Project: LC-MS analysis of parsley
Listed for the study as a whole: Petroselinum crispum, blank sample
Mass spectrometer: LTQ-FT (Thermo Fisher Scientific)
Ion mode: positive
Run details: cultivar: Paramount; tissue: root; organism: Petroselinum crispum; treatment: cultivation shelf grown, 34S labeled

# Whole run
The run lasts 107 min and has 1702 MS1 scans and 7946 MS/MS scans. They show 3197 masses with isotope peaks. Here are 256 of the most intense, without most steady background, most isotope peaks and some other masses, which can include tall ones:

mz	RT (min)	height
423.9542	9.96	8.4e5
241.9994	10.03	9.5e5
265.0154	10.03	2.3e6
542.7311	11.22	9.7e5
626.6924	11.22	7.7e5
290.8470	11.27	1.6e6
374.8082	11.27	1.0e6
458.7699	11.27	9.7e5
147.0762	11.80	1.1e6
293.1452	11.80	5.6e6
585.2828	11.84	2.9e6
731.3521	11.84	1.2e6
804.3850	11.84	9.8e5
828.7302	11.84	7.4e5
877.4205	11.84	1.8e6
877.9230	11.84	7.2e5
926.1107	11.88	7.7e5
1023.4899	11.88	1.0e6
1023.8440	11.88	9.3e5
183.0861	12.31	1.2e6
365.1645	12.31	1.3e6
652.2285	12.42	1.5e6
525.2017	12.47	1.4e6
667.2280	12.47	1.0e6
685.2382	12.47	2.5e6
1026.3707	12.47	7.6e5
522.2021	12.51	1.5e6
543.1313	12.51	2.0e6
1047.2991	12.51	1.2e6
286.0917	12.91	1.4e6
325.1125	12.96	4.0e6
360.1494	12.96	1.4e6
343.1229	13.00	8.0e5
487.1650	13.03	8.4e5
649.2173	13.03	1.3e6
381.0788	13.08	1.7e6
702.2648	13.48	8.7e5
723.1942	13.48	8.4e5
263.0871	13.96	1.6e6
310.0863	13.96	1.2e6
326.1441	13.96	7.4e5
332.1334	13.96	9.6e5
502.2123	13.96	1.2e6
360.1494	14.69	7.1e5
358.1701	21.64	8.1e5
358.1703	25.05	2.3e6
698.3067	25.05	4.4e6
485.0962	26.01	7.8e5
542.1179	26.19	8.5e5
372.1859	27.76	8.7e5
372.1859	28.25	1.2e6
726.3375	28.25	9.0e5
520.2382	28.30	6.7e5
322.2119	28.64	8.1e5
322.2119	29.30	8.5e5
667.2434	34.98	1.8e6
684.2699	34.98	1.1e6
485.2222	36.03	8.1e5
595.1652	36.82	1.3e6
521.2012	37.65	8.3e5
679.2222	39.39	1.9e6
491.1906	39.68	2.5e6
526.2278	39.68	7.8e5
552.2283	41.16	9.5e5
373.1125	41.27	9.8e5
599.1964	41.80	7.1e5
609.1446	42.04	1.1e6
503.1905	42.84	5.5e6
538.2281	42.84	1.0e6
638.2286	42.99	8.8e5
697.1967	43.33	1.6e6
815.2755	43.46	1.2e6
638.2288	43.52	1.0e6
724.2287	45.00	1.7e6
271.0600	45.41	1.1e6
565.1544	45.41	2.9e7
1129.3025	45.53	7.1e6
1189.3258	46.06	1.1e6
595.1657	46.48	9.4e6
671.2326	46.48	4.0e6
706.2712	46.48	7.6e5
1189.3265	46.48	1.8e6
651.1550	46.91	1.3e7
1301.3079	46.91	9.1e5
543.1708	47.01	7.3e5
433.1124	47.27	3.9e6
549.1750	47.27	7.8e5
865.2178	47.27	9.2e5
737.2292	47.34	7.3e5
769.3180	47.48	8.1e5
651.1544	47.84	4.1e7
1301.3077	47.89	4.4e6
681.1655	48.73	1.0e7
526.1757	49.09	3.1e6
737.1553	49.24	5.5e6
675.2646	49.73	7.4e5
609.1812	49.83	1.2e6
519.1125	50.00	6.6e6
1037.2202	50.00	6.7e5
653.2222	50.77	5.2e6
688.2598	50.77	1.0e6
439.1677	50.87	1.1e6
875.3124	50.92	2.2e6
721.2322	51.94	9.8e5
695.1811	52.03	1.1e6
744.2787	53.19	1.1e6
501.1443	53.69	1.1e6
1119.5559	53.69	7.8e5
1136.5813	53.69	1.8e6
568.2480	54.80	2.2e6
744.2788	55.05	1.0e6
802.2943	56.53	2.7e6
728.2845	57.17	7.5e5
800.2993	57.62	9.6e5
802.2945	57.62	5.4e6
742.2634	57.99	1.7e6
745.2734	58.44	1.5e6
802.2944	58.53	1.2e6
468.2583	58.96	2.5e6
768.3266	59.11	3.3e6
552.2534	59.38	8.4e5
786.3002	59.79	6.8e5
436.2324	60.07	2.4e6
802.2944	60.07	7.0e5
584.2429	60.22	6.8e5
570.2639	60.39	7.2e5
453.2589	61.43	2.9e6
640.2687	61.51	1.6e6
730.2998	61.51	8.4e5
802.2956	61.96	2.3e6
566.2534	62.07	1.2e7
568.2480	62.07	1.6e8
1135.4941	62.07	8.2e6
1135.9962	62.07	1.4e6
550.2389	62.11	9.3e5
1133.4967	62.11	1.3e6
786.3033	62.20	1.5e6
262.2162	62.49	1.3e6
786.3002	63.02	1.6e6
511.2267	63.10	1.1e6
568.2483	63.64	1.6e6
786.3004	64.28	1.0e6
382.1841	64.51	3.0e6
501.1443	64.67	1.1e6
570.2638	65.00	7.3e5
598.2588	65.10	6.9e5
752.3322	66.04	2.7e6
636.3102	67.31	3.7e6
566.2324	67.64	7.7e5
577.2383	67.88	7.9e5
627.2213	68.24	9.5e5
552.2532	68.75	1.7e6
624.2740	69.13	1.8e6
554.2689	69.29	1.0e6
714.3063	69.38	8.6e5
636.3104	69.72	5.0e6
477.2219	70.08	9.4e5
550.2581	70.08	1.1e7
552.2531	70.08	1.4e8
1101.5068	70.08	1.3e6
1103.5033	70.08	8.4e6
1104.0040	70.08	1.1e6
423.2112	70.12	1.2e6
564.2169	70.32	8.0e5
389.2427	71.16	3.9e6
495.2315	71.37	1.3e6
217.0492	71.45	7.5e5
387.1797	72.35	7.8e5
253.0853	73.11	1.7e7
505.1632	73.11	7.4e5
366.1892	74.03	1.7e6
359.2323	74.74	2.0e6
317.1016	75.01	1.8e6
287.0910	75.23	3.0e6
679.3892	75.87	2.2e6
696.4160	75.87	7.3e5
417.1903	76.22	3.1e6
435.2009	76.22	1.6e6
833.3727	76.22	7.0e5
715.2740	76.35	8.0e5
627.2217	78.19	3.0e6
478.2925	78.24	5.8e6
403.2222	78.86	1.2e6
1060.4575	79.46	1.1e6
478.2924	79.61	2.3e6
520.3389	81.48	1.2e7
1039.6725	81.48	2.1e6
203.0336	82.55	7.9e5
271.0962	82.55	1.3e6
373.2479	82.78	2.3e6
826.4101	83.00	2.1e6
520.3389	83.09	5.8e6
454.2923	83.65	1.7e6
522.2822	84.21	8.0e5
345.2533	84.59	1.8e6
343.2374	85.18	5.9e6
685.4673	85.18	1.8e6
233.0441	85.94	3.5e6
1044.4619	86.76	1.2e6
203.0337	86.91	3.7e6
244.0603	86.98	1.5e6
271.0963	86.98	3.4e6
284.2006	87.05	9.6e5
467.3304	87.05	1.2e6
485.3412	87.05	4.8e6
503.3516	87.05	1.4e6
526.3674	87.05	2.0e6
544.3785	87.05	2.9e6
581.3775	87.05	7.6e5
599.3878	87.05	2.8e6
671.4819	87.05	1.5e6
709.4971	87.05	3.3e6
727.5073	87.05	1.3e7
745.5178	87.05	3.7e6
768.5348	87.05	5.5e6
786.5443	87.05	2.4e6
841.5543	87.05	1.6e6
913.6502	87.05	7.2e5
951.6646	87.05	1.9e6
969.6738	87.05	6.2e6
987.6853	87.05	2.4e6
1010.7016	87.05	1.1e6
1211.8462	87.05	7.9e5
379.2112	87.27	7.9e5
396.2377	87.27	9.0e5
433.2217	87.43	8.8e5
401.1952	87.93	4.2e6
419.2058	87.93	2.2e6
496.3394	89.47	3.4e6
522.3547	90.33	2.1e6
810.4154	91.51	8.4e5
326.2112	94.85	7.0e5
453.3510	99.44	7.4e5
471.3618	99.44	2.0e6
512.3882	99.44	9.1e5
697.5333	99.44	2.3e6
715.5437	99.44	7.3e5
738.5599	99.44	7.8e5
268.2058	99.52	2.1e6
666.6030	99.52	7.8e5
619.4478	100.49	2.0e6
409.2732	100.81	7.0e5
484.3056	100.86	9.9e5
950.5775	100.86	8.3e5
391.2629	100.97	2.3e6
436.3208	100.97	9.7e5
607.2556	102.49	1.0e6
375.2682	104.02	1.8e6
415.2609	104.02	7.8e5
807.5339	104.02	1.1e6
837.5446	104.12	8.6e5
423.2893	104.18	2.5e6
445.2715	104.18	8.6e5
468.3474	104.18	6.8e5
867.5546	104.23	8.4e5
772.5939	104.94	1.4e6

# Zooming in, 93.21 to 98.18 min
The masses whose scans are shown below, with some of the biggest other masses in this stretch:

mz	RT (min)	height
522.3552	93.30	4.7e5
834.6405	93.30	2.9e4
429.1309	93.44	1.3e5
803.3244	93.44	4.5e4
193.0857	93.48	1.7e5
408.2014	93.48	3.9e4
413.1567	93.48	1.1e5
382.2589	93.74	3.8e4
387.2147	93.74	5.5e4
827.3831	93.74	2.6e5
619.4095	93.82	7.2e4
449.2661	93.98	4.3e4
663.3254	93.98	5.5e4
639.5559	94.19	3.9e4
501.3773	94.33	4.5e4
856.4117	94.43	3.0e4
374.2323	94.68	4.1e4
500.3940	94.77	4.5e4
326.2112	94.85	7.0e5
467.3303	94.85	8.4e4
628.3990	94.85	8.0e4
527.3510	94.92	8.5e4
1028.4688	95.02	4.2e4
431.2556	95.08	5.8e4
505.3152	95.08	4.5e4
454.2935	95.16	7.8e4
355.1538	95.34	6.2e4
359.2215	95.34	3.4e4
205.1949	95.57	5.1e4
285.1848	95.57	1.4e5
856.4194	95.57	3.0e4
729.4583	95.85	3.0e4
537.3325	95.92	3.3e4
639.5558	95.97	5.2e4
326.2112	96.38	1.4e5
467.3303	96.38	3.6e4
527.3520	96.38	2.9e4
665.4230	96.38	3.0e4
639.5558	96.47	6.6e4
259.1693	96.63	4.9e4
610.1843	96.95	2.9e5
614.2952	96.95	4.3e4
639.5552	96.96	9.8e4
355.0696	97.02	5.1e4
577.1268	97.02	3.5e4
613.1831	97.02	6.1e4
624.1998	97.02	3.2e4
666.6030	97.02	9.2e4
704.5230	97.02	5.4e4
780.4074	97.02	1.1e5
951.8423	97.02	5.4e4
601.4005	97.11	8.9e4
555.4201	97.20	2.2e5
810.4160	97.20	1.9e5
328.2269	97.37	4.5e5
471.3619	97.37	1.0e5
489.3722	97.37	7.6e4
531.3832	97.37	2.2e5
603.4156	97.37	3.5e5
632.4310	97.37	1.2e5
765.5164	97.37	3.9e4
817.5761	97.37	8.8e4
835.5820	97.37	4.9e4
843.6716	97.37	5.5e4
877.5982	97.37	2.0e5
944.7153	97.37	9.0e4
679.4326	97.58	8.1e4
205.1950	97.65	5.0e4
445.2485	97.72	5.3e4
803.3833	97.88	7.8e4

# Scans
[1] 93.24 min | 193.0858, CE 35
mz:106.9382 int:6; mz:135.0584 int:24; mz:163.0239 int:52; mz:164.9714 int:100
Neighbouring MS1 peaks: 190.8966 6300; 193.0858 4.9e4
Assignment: Tentative composition C11H13O3+. This scan alone may not settle the call. Some main peaks are unassigned, so the spectrum may be mixed.

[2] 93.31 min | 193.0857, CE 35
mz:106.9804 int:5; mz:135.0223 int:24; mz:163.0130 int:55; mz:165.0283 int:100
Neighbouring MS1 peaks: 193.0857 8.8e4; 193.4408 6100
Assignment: Tentative composition C11H13O3+. This scan alone may not settle the call. Some main peaks are unassigned, so the spectrum may be mixed.

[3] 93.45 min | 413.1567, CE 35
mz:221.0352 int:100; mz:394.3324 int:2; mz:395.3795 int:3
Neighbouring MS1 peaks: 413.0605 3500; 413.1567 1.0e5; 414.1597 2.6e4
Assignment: The ion is C21H26NaO7+. This scan alone may not settle the call.

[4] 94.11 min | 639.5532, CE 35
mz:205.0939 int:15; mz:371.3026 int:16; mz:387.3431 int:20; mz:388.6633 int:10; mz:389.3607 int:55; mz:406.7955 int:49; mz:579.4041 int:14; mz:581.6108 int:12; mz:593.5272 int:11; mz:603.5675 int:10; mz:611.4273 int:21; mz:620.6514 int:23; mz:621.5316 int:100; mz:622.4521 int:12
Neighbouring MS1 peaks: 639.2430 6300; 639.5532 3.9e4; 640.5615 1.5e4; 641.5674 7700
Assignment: Tentative composition C39H75O6+. This scan alone may not settle the call. Some main peaks are unassigned, so the spectrum may be mixed.

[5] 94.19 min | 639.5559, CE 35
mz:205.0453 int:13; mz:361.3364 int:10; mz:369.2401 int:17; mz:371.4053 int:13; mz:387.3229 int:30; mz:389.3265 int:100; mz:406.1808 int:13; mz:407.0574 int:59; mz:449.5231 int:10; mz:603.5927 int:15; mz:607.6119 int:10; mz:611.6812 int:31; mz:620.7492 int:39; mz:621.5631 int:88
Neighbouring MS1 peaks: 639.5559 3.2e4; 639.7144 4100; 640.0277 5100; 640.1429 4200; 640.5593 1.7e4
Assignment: Tentative composition C39H75O6+. Some main peaks are unassigned, so the spectrum may be mixed.

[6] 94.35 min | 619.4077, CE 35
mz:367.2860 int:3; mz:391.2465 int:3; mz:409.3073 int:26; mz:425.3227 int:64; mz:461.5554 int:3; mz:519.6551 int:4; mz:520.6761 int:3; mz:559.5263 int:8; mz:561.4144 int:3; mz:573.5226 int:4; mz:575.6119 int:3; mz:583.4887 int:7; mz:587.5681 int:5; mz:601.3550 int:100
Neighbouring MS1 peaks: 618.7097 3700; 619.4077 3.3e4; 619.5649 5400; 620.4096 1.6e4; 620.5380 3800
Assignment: Tentative composition C34H51N8O3+. Some main peaks are unassigned, so the spectrum may be mixed.

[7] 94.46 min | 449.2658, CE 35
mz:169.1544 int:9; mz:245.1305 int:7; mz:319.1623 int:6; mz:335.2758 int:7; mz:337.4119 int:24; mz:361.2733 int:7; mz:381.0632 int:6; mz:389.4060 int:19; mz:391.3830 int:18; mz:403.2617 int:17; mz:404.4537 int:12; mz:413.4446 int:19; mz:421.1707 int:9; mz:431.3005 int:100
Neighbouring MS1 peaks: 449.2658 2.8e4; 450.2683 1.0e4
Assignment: Tentative composition C24H42KO5+. This ion alone may not settle the call. Some main peaks are unassigned, so the spectrum may be mixed.

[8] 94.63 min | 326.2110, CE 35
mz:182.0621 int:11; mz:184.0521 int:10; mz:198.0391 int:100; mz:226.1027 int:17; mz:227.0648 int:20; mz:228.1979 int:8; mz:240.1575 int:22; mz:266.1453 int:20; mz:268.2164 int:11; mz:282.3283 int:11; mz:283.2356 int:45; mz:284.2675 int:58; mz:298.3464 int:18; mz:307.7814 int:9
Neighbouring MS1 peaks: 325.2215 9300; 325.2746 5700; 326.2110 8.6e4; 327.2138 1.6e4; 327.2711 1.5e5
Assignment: Tentative composition C21H28NO2+. This scan alone may not settle the call. Some main peaks are unassigned, so the spectrum may be mixed.

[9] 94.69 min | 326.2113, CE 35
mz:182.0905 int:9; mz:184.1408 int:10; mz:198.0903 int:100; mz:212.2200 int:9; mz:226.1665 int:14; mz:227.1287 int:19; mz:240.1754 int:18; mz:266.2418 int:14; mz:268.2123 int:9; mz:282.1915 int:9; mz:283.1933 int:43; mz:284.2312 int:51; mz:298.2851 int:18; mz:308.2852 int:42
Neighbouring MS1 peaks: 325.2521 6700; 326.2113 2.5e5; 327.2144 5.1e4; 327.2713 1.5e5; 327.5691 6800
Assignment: Tentative composition C21H28NO2+.

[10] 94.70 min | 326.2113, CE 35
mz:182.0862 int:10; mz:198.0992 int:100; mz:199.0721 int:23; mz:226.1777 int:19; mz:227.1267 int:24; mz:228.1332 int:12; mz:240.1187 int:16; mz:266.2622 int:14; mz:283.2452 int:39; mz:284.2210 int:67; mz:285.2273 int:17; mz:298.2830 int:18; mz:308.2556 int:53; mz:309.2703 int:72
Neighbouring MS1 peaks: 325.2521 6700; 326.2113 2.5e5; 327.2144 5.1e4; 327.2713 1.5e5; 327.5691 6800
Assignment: Tentative composition C21H28NO2+. This scan alone may not settle the call. Some main peaks are unassigned, so the spectrum may be mixed.

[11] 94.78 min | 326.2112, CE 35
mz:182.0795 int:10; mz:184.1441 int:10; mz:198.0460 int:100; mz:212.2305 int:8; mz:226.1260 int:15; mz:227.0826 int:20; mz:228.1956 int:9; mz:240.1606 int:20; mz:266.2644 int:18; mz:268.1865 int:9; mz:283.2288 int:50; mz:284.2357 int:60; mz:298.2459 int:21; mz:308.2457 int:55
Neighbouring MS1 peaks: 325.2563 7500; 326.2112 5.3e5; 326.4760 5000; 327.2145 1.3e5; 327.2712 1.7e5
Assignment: Tentative composition C21H28NO2+. This scan alone may not settle the call. Some main peaks are unassigned, so the spectrum may be mixed.

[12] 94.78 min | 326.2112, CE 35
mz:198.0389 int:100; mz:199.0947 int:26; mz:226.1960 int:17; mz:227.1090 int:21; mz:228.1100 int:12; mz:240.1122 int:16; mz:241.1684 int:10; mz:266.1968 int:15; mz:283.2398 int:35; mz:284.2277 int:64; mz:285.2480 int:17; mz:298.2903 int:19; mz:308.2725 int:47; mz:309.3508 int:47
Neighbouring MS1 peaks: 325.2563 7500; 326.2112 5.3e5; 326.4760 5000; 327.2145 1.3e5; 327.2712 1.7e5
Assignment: Tentative composition C21H28NO2+. This scan alone may not settle the call. Some main peaks are unassigned, so the spectrum may be mixed.

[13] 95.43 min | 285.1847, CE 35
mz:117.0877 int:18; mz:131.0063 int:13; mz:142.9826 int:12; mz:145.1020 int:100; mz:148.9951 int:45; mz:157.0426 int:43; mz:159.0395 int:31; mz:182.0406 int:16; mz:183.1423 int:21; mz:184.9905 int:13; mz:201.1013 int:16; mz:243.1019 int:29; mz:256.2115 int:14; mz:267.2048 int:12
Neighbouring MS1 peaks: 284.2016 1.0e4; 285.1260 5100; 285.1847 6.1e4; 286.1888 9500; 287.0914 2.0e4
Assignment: Tentative composition C19H25O2+. Some main peaks are unassigned, so the spectrum may be mixed.

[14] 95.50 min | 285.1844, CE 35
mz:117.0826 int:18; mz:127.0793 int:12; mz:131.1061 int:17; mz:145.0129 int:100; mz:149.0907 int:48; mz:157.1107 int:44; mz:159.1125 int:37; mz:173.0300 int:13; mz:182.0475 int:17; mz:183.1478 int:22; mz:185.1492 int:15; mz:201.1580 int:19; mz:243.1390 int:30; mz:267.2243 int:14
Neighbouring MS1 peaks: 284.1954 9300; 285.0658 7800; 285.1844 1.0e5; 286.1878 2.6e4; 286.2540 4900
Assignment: Tentative composition C19H25O2+. This scan alone may not settle the call. Some main peaks are unassigned, so the spectrum may be mixed.

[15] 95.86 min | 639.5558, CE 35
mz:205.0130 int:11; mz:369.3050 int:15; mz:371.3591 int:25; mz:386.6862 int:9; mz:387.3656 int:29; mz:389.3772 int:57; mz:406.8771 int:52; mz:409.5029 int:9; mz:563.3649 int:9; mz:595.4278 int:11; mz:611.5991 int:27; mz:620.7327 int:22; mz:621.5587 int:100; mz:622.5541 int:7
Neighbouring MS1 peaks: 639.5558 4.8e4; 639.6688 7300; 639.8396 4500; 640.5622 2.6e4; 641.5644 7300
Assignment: Tentative composition C39H75O6+. This scan alone may not settle the call. Some main peaks are unassigned, so the spectrum may be mixed.

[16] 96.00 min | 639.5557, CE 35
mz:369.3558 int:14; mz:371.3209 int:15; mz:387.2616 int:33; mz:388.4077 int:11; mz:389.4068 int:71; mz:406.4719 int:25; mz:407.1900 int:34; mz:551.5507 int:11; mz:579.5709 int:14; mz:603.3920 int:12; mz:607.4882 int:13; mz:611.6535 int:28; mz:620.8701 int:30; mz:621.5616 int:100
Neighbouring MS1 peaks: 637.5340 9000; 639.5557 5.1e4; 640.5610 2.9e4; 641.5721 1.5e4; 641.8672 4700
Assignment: Tentative composition C39H75O6+. This scan alone may not settle the call. Some main peaks are unassigned, so the spectrum may be mixed.

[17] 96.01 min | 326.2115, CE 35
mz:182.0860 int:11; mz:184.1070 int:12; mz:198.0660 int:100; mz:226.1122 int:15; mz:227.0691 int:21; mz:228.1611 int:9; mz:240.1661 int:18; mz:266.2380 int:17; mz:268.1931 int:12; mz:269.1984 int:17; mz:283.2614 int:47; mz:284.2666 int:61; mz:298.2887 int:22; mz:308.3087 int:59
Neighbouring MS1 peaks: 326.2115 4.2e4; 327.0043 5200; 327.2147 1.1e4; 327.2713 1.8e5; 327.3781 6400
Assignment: Tentative composition C21H28NO2+. This scan alone may not settle the call. Some main peaks are unassigned, so the spectrum may be mixed.

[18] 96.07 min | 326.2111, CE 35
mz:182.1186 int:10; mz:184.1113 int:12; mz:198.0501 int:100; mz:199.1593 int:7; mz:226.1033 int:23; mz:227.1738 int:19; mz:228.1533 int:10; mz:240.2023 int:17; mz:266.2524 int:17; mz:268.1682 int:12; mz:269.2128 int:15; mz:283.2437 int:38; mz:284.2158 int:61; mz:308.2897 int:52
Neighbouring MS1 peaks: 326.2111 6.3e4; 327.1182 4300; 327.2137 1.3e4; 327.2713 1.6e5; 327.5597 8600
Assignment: Tentative composition C21H28NO2+. This scan alone may not settle the call. Some main peaks are unassigned, so the spectrum may be mixed.

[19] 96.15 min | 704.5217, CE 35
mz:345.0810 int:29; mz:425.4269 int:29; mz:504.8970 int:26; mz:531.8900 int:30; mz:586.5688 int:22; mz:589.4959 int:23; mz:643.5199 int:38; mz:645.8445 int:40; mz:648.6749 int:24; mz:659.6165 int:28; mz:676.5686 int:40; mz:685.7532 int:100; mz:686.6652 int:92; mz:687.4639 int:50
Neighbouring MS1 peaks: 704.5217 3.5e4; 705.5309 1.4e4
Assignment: Tentative composition C38H75NO8P+. Some main peaks are unassigned, so the spectrum may be mixed.

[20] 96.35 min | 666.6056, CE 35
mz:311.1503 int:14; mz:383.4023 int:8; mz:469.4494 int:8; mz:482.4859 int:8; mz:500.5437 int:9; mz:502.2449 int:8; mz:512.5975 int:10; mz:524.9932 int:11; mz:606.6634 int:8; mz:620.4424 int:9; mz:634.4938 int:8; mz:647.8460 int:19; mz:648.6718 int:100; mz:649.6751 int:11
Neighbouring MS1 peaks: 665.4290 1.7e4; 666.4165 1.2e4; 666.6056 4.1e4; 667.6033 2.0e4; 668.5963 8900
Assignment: Tentative composition C41H80NO5+. This scan alone may not settle the call. Some main peaks are unassigned, so the spectrum may be mixed.

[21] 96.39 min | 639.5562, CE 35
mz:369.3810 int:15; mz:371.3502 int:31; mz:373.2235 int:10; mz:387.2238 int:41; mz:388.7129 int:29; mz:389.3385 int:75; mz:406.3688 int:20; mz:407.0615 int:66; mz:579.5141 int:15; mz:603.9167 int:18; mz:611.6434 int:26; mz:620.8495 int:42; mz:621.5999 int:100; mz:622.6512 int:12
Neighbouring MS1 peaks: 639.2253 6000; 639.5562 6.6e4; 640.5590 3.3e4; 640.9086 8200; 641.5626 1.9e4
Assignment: Tentative composition C39H75O6+. This scan alone may not settle the call. Some main peaks are unassigned, so the spectrum may be mixed.

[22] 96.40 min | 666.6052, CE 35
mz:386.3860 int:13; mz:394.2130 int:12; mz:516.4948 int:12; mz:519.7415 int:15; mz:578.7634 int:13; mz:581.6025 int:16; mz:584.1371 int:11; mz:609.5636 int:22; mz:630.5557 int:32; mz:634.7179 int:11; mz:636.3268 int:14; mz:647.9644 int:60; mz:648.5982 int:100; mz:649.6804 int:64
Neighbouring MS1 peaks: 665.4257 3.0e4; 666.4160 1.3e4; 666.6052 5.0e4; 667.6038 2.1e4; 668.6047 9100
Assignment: Tentative composition C41H80NO5+. This scan alone may not settle the call. Some main peaks are unassigned, so the spectrum may be mixed.

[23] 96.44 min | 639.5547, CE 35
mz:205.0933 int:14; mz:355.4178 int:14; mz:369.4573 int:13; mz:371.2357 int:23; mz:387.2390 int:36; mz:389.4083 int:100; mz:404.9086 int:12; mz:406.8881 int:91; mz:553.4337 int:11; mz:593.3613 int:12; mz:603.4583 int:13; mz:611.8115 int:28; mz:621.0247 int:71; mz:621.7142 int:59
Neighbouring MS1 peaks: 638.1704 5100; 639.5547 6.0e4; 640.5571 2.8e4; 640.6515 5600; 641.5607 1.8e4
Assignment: Tentative composition C39H75O6+. This scan alone may not settle the call. Some main peaks are unassigned, so the spectrum may be mixed.

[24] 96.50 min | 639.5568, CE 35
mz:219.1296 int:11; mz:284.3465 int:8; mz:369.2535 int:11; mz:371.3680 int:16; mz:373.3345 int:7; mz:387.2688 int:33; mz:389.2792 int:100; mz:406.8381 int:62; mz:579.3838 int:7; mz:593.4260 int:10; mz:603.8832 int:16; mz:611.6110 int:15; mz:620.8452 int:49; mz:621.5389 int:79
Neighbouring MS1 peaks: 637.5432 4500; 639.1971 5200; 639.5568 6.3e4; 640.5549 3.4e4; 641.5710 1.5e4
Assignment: Tentative composition C39H75O6+. This scan alone may not settle the call. Some main peaks are unassigned, so the spectrum may be mixed.

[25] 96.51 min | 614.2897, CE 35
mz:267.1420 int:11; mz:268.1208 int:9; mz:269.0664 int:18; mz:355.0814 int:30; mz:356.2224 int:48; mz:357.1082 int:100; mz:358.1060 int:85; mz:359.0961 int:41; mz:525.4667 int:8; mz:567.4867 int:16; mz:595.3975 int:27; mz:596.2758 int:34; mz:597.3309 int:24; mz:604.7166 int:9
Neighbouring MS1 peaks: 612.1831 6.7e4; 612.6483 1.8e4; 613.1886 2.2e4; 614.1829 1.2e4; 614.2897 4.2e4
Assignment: Ranked ion formulas (unconfirmed): C32H44N3O7S+, score 0.19.

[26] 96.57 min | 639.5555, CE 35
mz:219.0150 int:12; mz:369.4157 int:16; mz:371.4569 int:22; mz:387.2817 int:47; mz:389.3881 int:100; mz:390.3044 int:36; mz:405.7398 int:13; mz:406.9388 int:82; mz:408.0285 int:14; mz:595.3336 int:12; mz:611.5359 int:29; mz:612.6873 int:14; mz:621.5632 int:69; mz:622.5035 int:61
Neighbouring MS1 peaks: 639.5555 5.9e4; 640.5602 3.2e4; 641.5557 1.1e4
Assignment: Tentative composition C39H75O6+. This scan alone may not settle the call. Some main peaks are unassigned, so the spectrum may be mixed.

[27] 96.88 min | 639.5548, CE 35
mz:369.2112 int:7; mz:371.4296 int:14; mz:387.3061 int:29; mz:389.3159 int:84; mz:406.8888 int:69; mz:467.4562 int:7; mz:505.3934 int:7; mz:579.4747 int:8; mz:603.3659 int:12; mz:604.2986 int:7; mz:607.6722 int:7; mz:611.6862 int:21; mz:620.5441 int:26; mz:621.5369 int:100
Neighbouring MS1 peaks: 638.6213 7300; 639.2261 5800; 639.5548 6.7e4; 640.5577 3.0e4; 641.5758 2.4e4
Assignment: Tentative composition C39H75O6+. This scan alone may not settle the call. Some main peaks are unassigned, so the spectrum may be mixed.

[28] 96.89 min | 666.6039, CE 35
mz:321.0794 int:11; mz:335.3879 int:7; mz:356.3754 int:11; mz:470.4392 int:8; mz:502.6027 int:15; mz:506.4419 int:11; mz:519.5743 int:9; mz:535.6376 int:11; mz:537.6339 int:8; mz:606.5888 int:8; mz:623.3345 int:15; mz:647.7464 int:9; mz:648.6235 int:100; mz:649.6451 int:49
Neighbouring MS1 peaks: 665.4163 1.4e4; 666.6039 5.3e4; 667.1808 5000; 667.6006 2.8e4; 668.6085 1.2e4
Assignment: Likely inorganic or metal-containing ion.

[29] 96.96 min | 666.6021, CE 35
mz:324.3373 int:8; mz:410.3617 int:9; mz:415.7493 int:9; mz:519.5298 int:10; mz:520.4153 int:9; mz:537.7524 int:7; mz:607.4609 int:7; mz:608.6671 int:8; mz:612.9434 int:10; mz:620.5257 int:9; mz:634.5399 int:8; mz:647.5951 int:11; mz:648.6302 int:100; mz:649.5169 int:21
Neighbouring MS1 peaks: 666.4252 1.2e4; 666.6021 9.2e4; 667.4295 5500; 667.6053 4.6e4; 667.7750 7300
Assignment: Tentative composition C41H80NO5+. This scan alone may not settle the call. Some main peaks are unassigned, so the spectrum may be mixed.

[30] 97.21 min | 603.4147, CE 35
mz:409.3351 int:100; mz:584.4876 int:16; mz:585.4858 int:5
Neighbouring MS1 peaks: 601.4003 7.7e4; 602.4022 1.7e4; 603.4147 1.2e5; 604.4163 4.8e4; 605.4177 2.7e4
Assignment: Ranked ion formulas (unconfirmed): C38H55N2O4+, score 0.08.

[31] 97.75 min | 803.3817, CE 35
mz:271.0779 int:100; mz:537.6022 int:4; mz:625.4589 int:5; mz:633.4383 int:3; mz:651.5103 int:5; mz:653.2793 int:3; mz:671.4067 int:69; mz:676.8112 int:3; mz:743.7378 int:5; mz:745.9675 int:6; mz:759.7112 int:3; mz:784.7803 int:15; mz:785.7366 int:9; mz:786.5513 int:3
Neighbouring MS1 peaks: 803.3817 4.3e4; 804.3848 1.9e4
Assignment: Tentative composition C40H60NaO15+.
Assigned peaks:
271.0779 C10H16NaO7+

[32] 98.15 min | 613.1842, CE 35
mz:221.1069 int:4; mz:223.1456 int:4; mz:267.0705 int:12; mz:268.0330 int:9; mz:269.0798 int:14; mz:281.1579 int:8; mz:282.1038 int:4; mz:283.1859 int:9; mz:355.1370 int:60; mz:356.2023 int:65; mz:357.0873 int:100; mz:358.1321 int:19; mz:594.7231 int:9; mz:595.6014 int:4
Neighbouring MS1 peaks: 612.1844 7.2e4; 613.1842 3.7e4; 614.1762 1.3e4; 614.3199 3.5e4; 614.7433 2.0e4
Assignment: Ranked ion formulas (unconfirmed): C30H33N2O10S+, score 0.16.

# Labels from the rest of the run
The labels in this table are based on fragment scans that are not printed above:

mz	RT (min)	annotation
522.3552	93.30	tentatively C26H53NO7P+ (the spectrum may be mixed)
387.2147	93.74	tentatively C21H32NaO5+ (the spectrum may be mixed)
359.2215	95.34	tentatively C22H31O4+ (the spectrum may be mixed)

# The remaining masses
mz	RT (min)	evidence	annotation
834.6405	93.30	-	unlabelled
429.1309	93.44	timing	probably [M+K]+ of the molecule that gives 413.1567 (C21H26O7)
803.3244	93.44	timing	probably [2M+Na]+ of the molecule that gives 413.1567 (C21H26O7)
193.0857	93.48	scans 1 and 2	tentatively C11H13O3+ (the spectrum may be mixed)
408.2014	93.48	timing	probably [M+NH4]+ of the molecule that gives 413.1567 (C21H26O7)
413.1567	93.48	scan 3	probably C21H26NaO7+, which with 408.2014, 429.1309 and 803.3244 fits [M+Na]+ of C21H26O7
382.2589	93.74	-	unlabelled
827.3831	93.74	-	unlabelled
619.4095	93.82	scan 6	tentatively C34H51N8O3+ (the spectrum may be mixed)
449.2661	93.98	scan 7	tentatively C24H42KO5+ (the spectrum may be mixed)
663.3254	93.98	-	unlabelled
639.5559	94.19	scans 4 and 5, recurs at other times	tentatively C39H75O6+ (the spectrum may be mixed) (perhaps background, or a peak's tail)
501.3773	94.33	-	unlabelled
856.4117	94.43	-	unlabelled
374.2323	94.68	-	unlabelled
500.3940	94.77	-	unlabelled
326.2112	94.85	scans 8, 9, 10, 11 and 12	tentatively C21H28NO2+ (the spectrum may be mixed)
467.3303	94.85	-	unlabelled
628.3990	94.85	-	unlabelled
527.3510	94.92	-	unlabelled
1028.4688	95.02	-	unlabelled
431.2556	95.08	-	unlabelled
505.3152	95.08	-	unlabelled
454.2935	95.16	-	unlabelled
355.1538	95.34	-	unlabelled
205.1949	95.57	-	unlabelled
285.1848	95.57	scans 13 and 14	tentatively C19H25O2+ (the spectrum may be mixed)
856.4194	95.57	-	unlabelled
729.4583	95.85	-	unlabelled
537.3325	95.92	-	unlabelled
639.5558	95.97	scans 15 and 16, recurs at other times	tentatively C39H75O6+ (the spectrum may be mixed) (perhaps background, or a peak's tail)
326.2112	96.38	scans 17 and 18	tentatively C21H28NO2+ (the spectrum may be mixed)
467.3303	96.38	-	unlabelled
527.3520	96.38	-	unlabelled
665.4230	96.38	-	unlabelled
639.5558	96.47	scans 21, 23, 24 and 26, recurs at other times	tentatively C39H75O6+ (the spectrum may be mixed) (perhaps background, or a peak's tail)
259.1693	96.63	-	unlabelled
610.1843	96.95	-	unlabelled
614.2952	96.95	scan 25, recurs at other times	unlabelled (perhaps background, or a peak's tail)
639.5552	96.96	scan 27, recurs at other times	tentatively C39H75O6+ (the spectrum may be mixed) (perhaps background, or a peak's tail)
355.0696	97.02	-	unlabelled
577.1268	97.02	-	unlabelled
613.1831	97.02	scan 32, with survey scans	probably an isotope peak of 610.1843
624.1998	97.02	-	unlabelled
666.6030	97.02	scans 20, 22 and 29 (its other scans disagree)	tentatively C41H80NO5+ (the spectrum may be mixed)
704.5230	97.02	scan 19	tentatively C38H75NO8P+ (the spectrum may be mixed)
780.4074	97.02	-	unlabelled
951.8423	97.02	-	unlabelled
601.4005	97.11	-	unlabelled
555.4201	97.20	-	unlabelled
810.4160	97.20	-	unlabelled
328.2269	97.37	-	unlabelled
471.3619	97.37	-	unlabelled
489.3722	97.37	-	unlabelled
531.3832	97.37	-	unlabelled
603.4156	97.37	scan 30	unlabelled
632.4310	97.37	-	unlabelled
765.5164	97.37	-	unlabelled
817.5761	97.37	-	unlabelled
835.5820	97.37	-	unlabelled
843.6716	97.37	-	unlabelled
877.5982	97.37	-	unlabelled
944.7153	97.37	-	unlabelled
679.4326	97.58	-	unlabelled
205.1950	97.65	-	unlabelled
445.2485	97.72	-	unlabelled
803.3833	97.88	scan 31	tentatively C40H60NaO15+

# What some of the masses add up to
- At 93.48 min, 4 masses probably come from one molecule, C21H26O7: 413.1567 [M+Na]+, 408.2014 [M+NH4]+, 429.1309 [M+K]+ and 803.3244 [2M+Na]+.